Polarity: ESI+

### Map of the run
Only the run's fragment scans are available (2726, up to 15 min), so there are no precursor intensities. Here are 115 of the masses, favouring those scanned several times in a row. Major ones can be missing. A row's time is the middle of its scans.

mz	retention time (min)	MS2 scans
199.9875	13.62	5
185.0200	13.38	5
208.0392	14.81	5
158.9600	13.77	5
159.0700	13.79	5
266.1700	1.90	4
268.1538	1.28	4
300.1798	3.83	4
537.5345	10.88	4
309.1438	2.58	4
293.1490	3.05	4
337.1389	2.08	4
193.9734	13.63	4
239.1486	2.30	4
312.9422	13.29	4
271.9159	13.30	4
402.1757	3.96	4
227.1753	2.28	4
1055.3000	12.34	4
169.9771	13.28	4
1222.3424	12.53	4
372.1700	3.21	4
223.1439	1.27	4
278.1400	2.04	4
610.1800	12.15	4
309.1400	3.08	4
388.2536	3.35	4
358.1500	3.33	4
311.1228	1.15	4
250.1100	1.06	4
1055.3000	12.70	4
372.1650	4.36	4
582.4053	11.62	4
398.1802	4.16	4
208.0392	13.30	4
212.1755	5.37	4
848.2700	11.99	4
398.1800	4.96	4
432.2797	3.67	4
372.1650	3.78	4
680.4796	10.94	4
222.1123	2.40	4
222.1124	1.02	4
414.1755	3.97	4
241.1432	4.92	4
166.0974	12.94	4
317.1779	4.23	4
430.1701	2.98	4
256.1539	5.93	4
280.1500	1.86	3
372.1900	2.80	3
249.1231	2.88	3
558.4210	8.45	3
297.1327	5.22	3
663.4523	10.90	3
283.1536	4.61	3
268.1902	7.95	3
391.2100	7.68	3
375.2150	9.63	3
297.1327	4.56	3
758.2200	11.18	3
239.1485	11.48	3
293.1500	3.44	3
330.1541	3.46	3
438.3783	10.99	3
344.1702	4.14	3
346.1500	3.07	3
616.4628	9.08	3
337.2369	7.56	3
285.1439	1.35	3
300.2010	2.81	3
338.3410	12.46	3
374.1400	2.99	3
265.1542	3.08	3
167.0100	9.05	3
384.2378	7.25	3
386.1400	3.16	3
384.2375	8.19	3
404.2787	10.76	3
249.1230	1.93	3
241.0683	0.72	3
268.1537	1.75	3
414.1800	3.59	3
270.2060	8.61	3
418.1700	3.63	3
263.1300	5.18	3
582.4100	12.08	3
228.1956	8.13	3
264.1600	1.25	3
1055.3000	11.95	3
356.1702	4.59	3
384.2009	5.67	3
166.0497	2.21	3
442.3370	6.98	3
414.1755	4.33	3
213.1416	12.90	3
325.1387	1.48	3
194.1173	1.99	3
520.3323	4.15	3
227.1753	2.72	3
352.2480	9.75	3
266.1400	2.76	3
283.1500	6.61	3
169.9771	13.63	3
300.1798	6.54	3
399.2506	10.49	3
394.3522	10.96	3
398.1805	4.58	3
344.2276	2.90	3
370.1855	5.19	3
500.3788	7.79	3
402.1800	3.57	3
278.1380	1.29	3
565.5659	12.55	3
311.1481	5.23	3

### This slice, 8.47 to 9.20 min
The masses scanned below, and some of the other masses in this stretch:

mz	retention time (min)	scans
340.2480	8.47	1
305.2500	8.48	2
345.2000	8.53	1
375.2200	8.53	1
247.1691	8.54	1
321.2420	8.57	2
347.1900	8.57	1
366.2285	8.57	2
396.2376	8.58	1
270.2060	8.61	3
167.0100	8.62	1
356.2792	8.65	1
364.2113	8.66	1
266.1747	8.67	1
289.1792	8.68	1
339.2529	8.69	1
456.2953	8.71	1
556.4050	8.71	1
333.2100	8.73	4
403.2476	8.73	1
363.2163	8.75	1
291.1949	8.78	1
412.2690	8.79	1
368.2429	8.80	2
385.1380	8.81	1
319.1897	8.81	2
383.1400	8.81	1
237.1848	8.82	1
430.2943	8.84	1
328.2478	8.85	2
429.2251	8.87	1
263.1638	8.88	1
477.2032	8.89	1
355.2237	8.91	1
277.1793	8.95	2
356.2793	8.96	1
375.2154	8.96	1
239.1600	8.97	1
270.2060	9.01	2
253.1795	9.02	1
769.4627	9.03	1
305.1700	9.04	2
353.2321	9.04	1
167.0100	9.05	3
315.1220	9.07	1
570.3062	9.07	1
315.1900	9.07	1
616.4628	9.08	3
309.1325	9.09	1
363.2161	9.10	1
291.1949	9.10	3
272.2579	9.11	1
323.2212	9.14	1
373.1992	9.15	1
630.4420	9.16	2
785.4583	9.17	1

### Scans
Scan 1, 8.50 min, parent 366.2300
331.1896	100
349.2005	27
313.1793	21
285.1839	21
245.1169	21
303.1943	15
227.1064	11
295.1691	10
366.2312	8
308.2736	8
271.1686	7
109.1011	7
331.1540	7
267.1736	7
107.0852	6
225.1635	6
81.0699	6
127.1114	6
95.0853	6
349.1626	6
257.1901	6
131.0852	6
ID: Fragments with one fitting formula: 131.0852 C10H11+, 127.1114 C8H15O+, 109.1011 C8H13+, 107.0852 C8H11+, 95.0853 C7H11+, 81.0699 C6H9+. No formula scored well. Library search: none.

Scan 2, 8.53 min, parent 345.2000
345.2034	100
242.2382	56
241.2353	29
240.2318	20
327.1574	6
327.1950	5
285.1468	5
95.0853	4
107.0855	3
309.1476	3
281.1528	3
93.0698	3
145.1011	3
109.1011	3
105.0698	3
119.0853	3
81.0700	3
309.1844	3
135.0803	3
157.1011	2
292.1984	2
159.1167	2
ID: Fragments with one fitting formula: 109.1011 C8H13+, 107.0855 C8H11+, 95.0853 C7H11+, 93.0698 C7H9+. No formula scored well. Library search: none.

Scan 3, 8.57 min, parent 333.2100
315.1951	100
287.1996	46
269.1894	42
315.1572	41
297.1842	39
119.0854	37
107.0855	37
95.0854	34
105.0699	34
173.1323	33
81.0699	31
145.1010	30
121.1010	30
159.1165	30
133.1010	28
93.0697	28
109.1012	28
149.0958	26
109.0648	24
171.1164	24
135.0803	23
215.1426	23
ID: Fragments with one fitting formula: 173.1323 C13H17+, 171.1164 C13H15+, 119.0854 C9H11+, 109.1012 C8H13+, 109.0648 C7H9O+, 107.0855 C8H11+, 105.0699 C8H9+, 95.0854 C7H11+, 93.0697 C7H9+, 81.0699 C6H9+. No formula scored well. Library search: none.

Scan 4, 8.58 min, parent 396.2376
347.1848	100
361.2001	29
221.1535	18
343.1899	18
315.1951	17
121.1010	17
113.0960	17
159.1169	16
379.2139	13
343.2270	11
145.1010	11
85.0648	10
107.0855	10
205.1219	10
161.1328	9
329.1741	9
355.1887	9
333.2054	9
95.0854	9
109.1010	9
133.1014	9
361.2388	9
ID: Likely formula C21H30O6 ([M+NH4]+, ion C21H34NO6+).
Fragment ions:
- 361.2001: C21H29O5+ loss of H2O + NH3
- 347.1848: C20H27O5+
- 343.1899: C21H27O4+ loss of 2 H2O + NH3
- 333.2054: C20H29O4+ loss of CH5NO2
- 329.1741: C20H25O4+
- 315.1951: C20H27O3+
- 221.1535: C14H21O2+
- 205.1219: C13H17O2+
- 161.1328: C12H17+
- 113.0960: C7H13O+
- 109.1010: C8H13+
- 107.0855: C8H11+
- 95.0854: C7H11+
- 85.0648: C5H9O+

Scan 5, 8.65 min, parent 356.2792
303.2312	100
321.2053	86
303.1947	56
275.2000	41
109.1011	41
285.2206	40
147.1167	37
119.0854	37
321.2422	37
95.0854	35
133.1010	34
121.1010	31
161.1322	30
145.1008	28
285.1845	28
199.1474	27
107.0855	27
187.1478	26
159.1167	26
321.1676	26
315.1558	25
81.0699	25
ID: Likely formula C20H34O4 ([M+NH4]+, ion C20H38NO4+).
Fragment ions:
- 321.2422: C20H33O3+ loss of H2O + NH3
- 303.2312: C20H31O2+ loss of 2 H2O + NH3
- 285.2206: C20H29O+
- 275.2000: C18H27O2+
- 187.1478: C14H19+
- 161.1322: C12H17+
- 147.1167: C11H15+
- 119.0854: C9H11+
- 109.1011: C8H13+
- 107.0855: C8H11+
- 95.0854: C7H11+
- 81.0699: C6H9+

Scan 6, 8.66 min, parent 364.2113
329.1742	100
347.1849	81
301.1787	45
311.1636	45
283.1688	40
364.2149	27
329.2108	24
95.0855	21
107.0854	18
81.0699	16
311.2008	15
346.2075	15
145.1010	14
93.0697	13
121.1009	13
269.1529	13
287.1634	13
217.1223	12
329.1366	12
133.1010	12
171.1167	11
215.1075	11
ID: Likely formula C20H26O5 ([M+NH4]+, ion C20H30NO5+).
Fragment ions:
- 364.2149: C20H30NO5+ precursor
- 347.1849: C20H27O5+ loss of NH3
- 329.1742: C20H25O4+ loss of H2O + NH3
- 311.1636: C20H23O3+ loss of 2 H2O + NH3
- 301.1787: C19H25O3+ loss of CH5NO2
- 287.1634: C18H23O3+ loss of C2H7NO2
- 283.1688: C19H23O2+
- 269.1529: C18H21O2+
- 217.1223: C14H17O2+
- 171.1167: C13H15+
- 107.0854: C8H11+
- 95.0855: C7H11+
- 93.0697: C7H9+
- 81.0699: C6H9+

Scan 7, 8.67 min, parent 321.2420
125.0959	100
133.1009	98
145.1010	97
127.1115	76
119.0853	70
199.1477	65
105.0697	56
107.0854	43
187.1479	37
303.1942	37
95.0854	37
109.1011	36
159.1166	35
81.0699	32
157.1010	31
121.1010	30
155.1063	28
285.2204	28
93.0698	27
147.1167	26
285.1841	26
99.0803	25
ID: Ion formula C20H33O3+; adduct and structure open.
Fragment ions:
- 285.2204: C20H29O+ loss of 2 H2O
- 187.1479: C14H19+
- 157.1010: C12H13+
- 155.1063: C9H15O2+
- 147.1167: C11H15+
- 127.1115: C8H15O+
- 125.0959: C8H13O+
- 119.0853: C9H11+
- 109.1011: C8H13+
- 107.0854: C8H11+
- 105.0697: C8H9+
- 99.0803: C6H11O+
- 95.0854: C7H11+
- 93.0698: C7H9+
- 81.0699: C6H9+

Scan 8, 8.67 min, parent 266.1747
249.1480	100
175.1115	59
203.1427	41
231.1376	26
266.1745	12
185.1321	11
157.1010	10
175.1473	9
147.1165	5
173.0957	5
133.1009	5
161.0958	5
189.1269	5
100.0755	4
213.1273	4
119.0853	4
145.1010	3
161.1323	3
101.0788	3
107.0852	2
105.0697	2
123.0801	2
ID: Likely formula C15H20O3 ([M+NH4]+, ion C15H24NO3+).
Fragment ions:
- 266.1745: C15H24NO3+ precursor
- 249.1480: C15H21O3+ loss of NH3
- 231.1376: C15H19O2+ loss of H2O + NH3
- 203.1427: C14H19O+ loss of CH5NO2
- 189.1269: C13H17O+ loss of C2H7NO2
- 185.1321: C14H17+
- 175.1473: C13H19+ loss of C2H5NO3
- 175.1115: C12H15O+ loss of C3H9NO2
- 173.0957: C12H13O+
- 161.0958: C11H13O+
- 157.1010: C12H13+
- 147.1165: C11H15+

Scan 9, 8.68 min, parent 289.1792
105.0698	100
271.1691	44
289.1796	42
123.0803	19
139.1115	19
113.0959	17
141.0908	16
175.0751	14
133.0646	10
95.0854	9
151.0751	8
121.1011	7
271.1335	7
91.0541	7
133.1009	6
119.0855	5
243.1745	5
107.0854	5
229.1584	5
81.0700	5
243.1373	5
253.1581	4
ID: Ion formula C18H25O3+; adduct and structure open.
Fragment ions:
- 289.1796: C18H25O3+ precursor
- 271.1691: C18H23O2+ loss of H2O
- 253.1581: C18H21O+ loss of 2 H2O
- 243.1745: C17H23O+ loss of CH2O2
- 243.1373: C16H19O2+ loss of C2H6O
- 229.1584: C16H21O+ loss of C2H4O2
- 175.0751: C11H11O2+
- 151.0751: C9H11O2+
- 141.0908: C8H13O2+
- 139.1115: C9H15O+
- 133.0646: C9H9O+
- 119.0855: C9H11+
- 113.0959: C7H13O+
- 107.0854: C8H11+
- 105.0698: C8H9+
- 95.0854: C7H11+
- 91.0541: C7H7+
- 81.0700: C6H9+

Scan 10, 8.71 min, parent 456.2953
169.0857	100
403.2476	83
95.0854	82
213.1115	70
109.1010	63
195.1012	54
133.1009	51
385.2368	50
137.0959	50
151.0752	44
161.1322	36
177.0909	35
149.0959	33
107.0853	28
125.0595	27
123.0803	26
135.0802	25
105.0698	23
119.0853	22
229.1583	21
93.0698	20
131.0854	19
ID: Likely formula C24H38O7 ([M+NH4]+, ion C24H42NO7+).
Fragment ions:
- 403.2476: C24H35O5+ loss of 2 H2O + NH3
- 385.2368: C24H33O4+
- 229.1583: C16H21O+
- 213.1115: C11H17O4+
- 195.1012: C11H15O3+
- 177.0909: C11H13O2+
- 169.0857: C9H13O3+
- 161.1322: C12H17+
- 151.0752: C9H11O2+
- 149.0959: C10H13O+
- 137.0959: C9H13O+
- 131.0854: C10H11+
- 125.0595: C7H9O2+
- 119.0853: C9H11+
- 109.1010: C8H13+
- 107.0853: C8H11+
- 105.0698: C8H9+
- 95.0854: C7H11+
- 93.0698: C7H9+

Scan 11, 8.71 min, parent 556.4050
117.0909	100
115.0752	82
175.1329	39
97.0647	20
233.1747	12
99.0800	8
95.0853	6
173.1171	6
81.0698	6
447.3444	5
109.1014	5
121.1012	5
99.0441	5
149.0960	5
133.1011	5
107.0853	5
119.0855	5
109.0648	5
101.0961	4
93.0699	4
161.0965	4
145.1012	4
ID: Likely formula C27H54O10 ([M+NH4]+, ion C27H58NO10+).
Fragment ions:
- 233.1747: C12H25O4+
- 175.1329: C9H19O3+
- 173.1171: C9H17O3+
- 149.0960: C10H13O+
- 119.0855: C9H11+
- 117.0909: C6H13O2+
- 115.0752: C6H11O2+
- 109.1014: C8H13+
- 109.0648: C7H9O+
- 107.0853: C8H11+
- 101.0961: C6H13O+
- 99.0800: C6H11O+
- 99.0441: C5H7O2+
- 97.0647: C6H9O+
- 95.0853: C7H11+
- 81.0698: C6H9+

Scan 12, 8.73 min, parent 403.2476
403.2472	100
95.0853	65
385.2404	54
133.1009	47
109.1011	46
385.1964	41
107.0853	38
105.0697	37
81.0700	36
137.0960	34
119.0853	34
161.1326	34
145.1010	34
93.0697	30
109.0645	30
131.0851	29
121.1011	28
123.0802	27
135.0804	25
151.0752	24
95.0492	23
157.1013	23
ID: Elutes with scan 10, and the two masses fit one molecule, C24H38O7, as [M+NH4]+ there and [M+H-2H2O]+ here. That would make the ion C24H35O5+.
Fragment ions:
- 403.2472: C24H35O5+ precursor
- 161.1326: C12H17+
- 157.1013: C12H13+
- 151.0752: C9H11O2+
- 137.0960: C9H13O+
- 131.0851: C10H11+
- 119.0853: C9H11+
- 109.1011: C8H13+
- 109.0645: C7H9O+
- 107.0853: C8H11+
- 105.0697: C8H9+
- 95.0853: C7H11+
- 95.0492: C6H7O+
- 93.0697: C7H9+
- 81.0700: C6H9+

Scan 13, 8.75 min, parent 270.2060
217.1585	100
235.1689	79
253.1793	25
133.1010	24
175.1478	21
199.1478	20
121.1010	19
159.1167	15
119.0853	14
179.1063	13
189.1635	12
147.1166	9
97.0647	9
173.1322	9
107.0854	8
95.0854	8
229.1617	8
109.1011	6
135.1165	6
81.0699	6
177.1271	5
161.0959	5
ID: Likely formula C15H24O3 ([M+NH4]+, ion C15H28NO3+).
Fragment ions:
- 253.1793: C15H25O3+ loss of NH3
- 235.1689: C15H23O2+ loss of H2O + NH3
- 217.1585: C15H21O+ loss of 2 H2O + NH3
- 199.1478: C15H19+
- 189.1635: C14H21+
- 177.1271: C12H17O+
- 175.1478: C13H19+
- 173.1322: C13H17+
- 147.1166: C11H15+
- 135.1165: C10H15+
- 119.0853: C9H11+
- 109.1011: C8H13+
- 107.0854: C8H11+
- 97.0647: C6H9O+
- 95.0854: C7H11+
- 81.0699: C6H9+

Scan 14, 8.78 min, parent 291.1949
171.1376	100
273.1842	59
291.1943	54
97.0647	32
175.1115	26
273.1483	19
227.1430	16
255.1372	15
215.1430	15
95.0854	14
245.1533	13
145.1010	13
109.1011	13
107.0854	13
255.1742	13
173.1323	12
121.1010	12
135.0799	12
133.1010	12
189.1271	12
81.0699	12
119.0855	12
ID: Ion formula C18H27O3+; adduct and structure open.
Fragment ions:
- 291.1943: C18H27O3+ precursor
- 273.1842: C18H25O2+ loss of H2O
- 255.1742: C18H23O+ loss of 2 H2O
- 245.1533: C16H21O2+ loss of C2H6O
- 227.1430: C16H19O+
- 215.1430: C15H19O+ loss of C3H8O2
- 189.1271: C13H17O+
- 175.1115: C12H15O+
- 173.1323: C13H17+
- 171.1376: C10H19O2+
- 119.0855: C9H11+
- 109.1011: C8H13+
- 107.0854: C8H11+
- 97.0647: C6H9O+
- 95.0854: C7H11+
- 81.0699: C6H9+

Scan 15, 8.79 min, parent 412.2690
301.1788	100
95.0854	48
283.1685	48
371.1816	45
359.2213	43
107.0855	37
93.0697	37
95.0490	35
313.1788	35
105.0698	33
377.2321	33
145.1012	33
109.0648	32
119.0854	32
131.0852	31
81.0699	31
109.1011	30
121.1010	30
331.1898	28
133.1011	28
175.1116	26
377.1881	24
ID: Likely formula C22H34O6 ([M+NH4]+, ion C22H38NO6+).
Fragment ions:
- 377.2321: C22H33O5+ loss of H2O + NH3
- 359.2213: C22H31O4+ loss of 2 H2O + NH3
- 331.1898: C20H27O4+
- 313.1788: C20H25O3+
- 301.1788: C19H25O3+
- 283.1685: C19H23O2+
- 175.1116: C12H15O+
- 131.0852: C10H11+
- 119.0854: C9H11+
- 109.1011: C8H13+
- 109.0648: C7H9O+
- 107.0855: C8H11+
- 105.0698: C8H9+
- 95.0854: C7H11+
- 95.0490: C6H7O+
- 93.0697: C7H9+
- 81.0699: C6H9+

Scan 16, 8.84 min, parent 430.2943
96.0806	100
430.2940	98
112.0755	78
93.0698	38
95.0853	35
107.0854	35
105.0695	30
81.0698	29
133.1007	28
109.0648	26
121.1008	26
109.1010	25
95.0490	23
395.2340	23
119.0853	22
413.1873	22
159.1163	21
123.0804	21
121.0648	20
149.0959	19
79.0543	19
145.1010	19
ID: Ion formula C26H40NO4+; adduct and structure open.
Fragment ions:
- 430.2940: C26H40NO4+ precursor
- 149.0959: C10H13O+
- 121.0648: C8H9O+
- 119.0853: C9H11+
- 112.0755: C6H10NO+
- 109.1010: C8H13+
- 109.0648: C7H9O+
- 107.0854: C8H11+
- 105.0695: C8H9+
- 96.0806: C6H10N+
- 95.0853: C7H11+
- 95.0490: C6H7O+
- 93.0698: C7H9+
- 81.0698: C6H9+
- 79.0543: C6H7+

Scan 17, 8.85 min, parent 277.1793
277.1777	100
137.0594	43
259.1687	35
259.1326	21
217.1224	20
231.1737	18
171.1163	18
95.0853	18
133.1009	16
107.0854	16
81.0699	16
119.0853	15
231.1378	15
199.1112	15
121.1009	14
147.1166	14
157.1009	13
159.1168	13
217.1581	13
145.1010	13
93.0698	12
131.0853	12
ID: Ion formula C17H25O3+; adduct and structure open.
Fragment ions:
- 277.1777: C17H25O3+ precursor
- 259.1687: C17H23O2+ loss of H2O
- 231.1737: C16H23O+ loss of CH2O2
- 231.1378: C15H19O2+ loss of C2H6O
- 217.1581: C15H21O+ loss of C2H4O2
- 217.1224: C14H17O2+ loss of C3H8O
- 199.1112: C14H15O+
- 171.1163: C13H15+
- 157.1009: C12H13+
- 147.1166: C11H15+
- 137.0594: C8H9O2+
- 131.0853: C10H11+
- 119.0853: C9H11+
- 107.0854: C8H11+
- 95.0853: C7H11+
- 93.0698: C7H9+
- 81.0699: C6H9+

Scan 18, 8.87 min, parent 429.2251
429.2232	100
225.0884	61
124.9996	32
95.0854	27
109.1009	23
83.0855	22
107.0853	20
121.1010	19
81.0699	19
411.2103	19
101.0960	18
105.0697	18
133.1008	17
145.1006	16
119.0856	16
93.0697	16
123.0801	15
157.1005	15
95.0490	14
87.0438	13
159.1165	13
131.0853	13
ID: Tentatively 4-[2-[bis(2-butoxyethoxy)phosphoryloxy]ethoxy]butanoic acid, CCCCOCCOP(=O)(OCCOCCCC)OCCOCCCC(=O)O or a related isomer (C18H37O9P, [M+H]+).
Ranked candidates for C18H37O9P [M+H]+:
- 0.32 4-[2-[bis(2-butoxyethoxy)phosphoryloxy]ethoxy]butanoic acid, CCCCOCCOP(=O)(OCCOCCCC)OCCOCCCC(=O)O
- 0.68 something else
Fragment ions:
- 429.2232: C18H38O9P+ precursor
- 225.0884: C8H18O5P+
- 157.1005: C12H13+
- 131.0853: C10H11+
- 124.9996: C2H6O4P+
- 119.0856: C9H11+
- 109.1009: C8H13+
- 107.0853: C8H11+
- 105.0697: C8H9+
- 101.0960: C6H13O+
- 95.0854: C7H11+
- 95.0490: C6H7O+
- 93.0697: C7H9+
- 87.0438: C4H7O2+
- 83.0855: C6H11+
- 81.0699: C6H9+

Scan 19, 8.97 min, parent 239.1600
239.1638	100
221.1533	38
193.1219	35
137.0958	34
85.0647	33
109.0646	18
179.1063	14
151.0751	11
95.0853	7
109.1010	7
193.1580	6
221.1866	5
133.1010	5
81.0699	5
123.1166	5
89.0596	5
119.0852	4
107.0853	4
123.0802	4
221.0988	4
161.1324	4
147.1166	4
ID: Fragments with one fitting formula: 89.0596 C4H9O2+, 85.0647 C5H9O+. No formula scored well. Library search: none.

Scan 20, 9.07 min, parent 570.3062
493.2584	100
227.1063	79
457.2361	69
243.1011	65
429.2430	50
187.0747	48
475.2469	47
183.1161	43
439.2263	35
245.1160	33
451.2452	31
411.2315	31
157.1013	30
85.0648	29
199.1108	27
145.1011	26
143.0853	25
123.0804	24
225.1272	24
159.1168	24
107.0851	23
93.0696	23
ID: Ranked ion formulas (unconfirmed): C32H44NO8+ 0.72. Under C32H44NO8+: assigned ions: 493.2584 C30H37O6+, 475.2469 C30H35O5+, 457.2361 C30H33O4+, 439.2263 C30H31O3+, 429.2430 C29H33O3+, 411.2315 C29H31O2+, 245.1160 C15H17O3+, 243.1011 C15H15O3+, 227.1063 C15H15O2+, 225.1272 C16H17O+, 199.1108 C14H15O+, 187.0747 C12H11O2+, 183.1161 C14H15+, 157.1013 C12H13+, 143.0853 C11H11+, 107.0851 C8H11+, 93.0696 C7H9+, 85.0648 C5H9O+. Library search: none.

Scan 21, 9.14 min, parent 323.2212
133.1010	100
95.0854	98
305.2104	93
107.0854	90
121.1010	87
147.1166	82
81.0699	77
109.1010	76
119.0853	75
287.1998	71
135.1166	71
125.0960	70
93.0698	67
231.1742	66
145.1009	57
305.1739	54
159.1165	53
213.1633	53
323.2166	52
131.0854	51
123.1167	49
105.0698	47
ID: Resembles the [M+H-2H2O]+ spectrum of FA 18:2;O3 (m/z 293.2111); the precursor differs by +CH2O. 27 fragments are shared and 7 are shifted. Ion formula C19H31O4+. The link is tentative.
Fragment ions:
- 305.2104: C19H29O3+ loss of H2O
- 287.1998: C19H27O2+ loss of 2 H2O
- 147.1166: C11H15+
- 135.1166: C10H15+
- 131.0854: C10H11+
- 125.0960: C8H13O+
- 123.1167: C9H15+
- 119.0853: C9H11+
- 109.1010: C8H13+
- 107.0854: C8H11+
- 105.0698: C8H9+
- 95.0854: C7H11+
- 93.0698: C7H9+
- 81.0699: C6H9+

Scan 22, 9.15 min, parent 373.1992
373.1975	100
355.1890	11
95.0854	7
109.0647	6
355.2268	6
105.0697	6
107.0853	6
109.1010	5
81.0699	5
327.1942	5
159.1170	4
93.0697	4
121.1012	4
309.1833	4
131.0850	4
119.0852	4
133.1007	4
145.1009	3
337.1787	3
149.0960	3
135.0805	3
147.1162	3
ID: Mass differences fit H2O to 355.1890, 2 H2O to 337.1787, CH2O2 to 327.1942, CH2O2 + H2O to 309.1833. Ranked ion formulas (unconfirmed): C22H29O5+ 0.88. Under C22H29O5+: assigned ions: 355.1890 C22H27O4+, 337.1787 C22H25O3+, 327.1942 C21H27O3+, 309.1833 C21H25O2+, 149.0960 C10H13O+, 147.1162 C11H15+, 131.0850 C10H11+, 119.0852 C9H11+, 109.1010 C8H13+, 109.0647 C7H9O+, 107.0853 C8H11+, 105.0697 C8H9+, 95.0854 C7H11+, 93.0697 C7H9+, 81.0699 C6H9+. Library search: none.

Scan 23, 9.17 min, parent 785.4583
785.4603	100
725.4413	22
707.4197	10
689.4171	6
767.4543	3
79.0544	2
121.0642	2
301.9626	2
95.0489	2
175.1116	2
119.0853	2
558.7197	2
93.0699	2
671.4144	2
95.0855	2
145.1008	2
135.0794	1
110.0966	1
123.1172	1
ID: Fragments with one fitting formula: 121.0642 C8H9O+, 119.0853 C9H11+, 110.0966 C7H12N+, 95.0855 C7H11+, 95.0489 C6H7O+, 93.0699 C7H9+, 79.0544 C6H7+. No formula scored well. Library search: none.

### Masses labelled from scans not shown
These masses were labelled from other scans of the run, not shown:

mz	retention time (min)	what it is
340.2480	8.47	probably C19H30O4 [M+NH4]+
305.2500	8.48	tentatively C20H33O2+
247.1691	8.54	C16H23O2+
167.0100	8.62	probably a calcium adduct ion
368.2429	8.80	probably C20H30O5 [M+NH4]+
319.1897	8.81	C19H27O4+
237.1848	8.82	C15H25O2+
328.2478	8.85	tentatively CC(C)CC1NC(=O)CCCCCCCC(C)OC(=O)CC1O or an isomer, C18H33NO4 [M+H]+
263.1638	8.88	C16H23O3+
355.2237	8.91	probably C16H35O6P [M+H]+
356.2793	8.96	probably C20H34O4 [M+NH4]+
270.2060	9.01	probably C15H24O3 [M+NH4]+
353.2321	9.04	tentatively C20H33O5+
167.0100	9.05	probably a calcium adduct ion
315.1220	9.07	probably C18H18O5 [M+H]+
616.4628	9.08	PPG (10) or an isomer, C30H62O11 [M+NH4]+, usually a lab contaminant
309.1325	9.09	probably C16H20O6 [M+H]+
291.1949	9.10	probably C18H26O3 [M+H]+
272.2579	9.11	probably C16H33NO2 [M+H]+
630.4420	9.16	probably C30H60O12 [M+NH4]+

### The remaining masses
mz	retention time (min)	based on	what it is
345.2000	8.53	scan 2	no label
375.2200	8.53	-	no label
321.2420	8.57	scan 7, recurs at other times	C20H33O3+ (perhaps background, or a peak's tail)
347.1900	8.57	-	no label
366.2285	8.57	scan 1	no label
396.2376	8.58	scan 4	probably C21H30O6 [M+NH4]+
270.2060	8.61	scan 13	probably C15H24O3 [M+NH4]+
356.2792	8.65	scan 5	probably C20H34O4 [M+NH4]+
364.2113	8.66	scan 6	probably C20H26O5 [M+NH4]+
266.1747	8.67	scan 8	probably C15H20O3 [M+NH4]+
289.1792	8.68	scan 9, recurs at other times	C18H25O3+ (perhaps background, or a peak's tail)
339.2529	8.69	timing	probably [M+H]+ of the molecule that gives 356.2792 (C20H34O4)
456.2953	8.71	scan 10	probably C24H38O7 [M+NH4]+
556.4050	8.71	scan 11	probably C27H54O10 [M+NH4]+
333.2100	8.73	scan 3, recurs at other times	no label (perhaps background, or a peak's tail)
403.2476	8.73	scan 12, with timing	probably [M+H-2H2O]+ of the molecule that gives 456.2953 (C24H38O7)
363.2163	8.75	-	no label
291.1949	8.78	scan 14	C18H27O3+
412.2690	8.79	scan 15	probably C22H34O6 [M+NH4]+
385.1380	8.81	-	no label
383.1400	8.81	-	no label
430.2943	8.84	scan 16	C26H40NO4+
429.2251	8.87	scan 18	tentatively 4-[2-[bis(2-butoxyethoxy)phosphoryloxy]ethoxy]butanoic acid or an isomer, C18H37O9P [M+H]+, usually a lab contaminant
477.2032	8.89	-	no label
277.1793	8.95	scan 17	C17H25O3+
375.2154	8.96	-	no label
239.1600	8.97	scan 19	no label
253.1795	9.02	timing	probably [M+H]+ of the molecule that gives 270.2060 (C15H24O3)
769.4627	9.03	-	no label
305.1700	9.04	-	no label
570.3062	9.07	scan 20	no label
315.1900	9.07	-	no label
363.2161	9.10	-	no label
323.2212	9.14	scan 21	C19H31O4+
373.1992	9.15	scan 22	no label
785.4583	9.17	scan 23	no label

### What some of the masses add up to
- At 8.65 min, 2 masses probably come from one molecule, C20H34O4: 356.2792 [M+NH4]+ and 339.2529 [M+H]+.
- At 8.71 min, 2 masses probably come from one molecule, C24H38O7: 456.2953 [M+NH4]+ and 403.2476 [M+H-2H2O]+.
- At 9.01 min, 2 masses probably come from one molecule, C15H24O3: 270.2060 [M+NH4]+ and 253.1795 [M+H]+.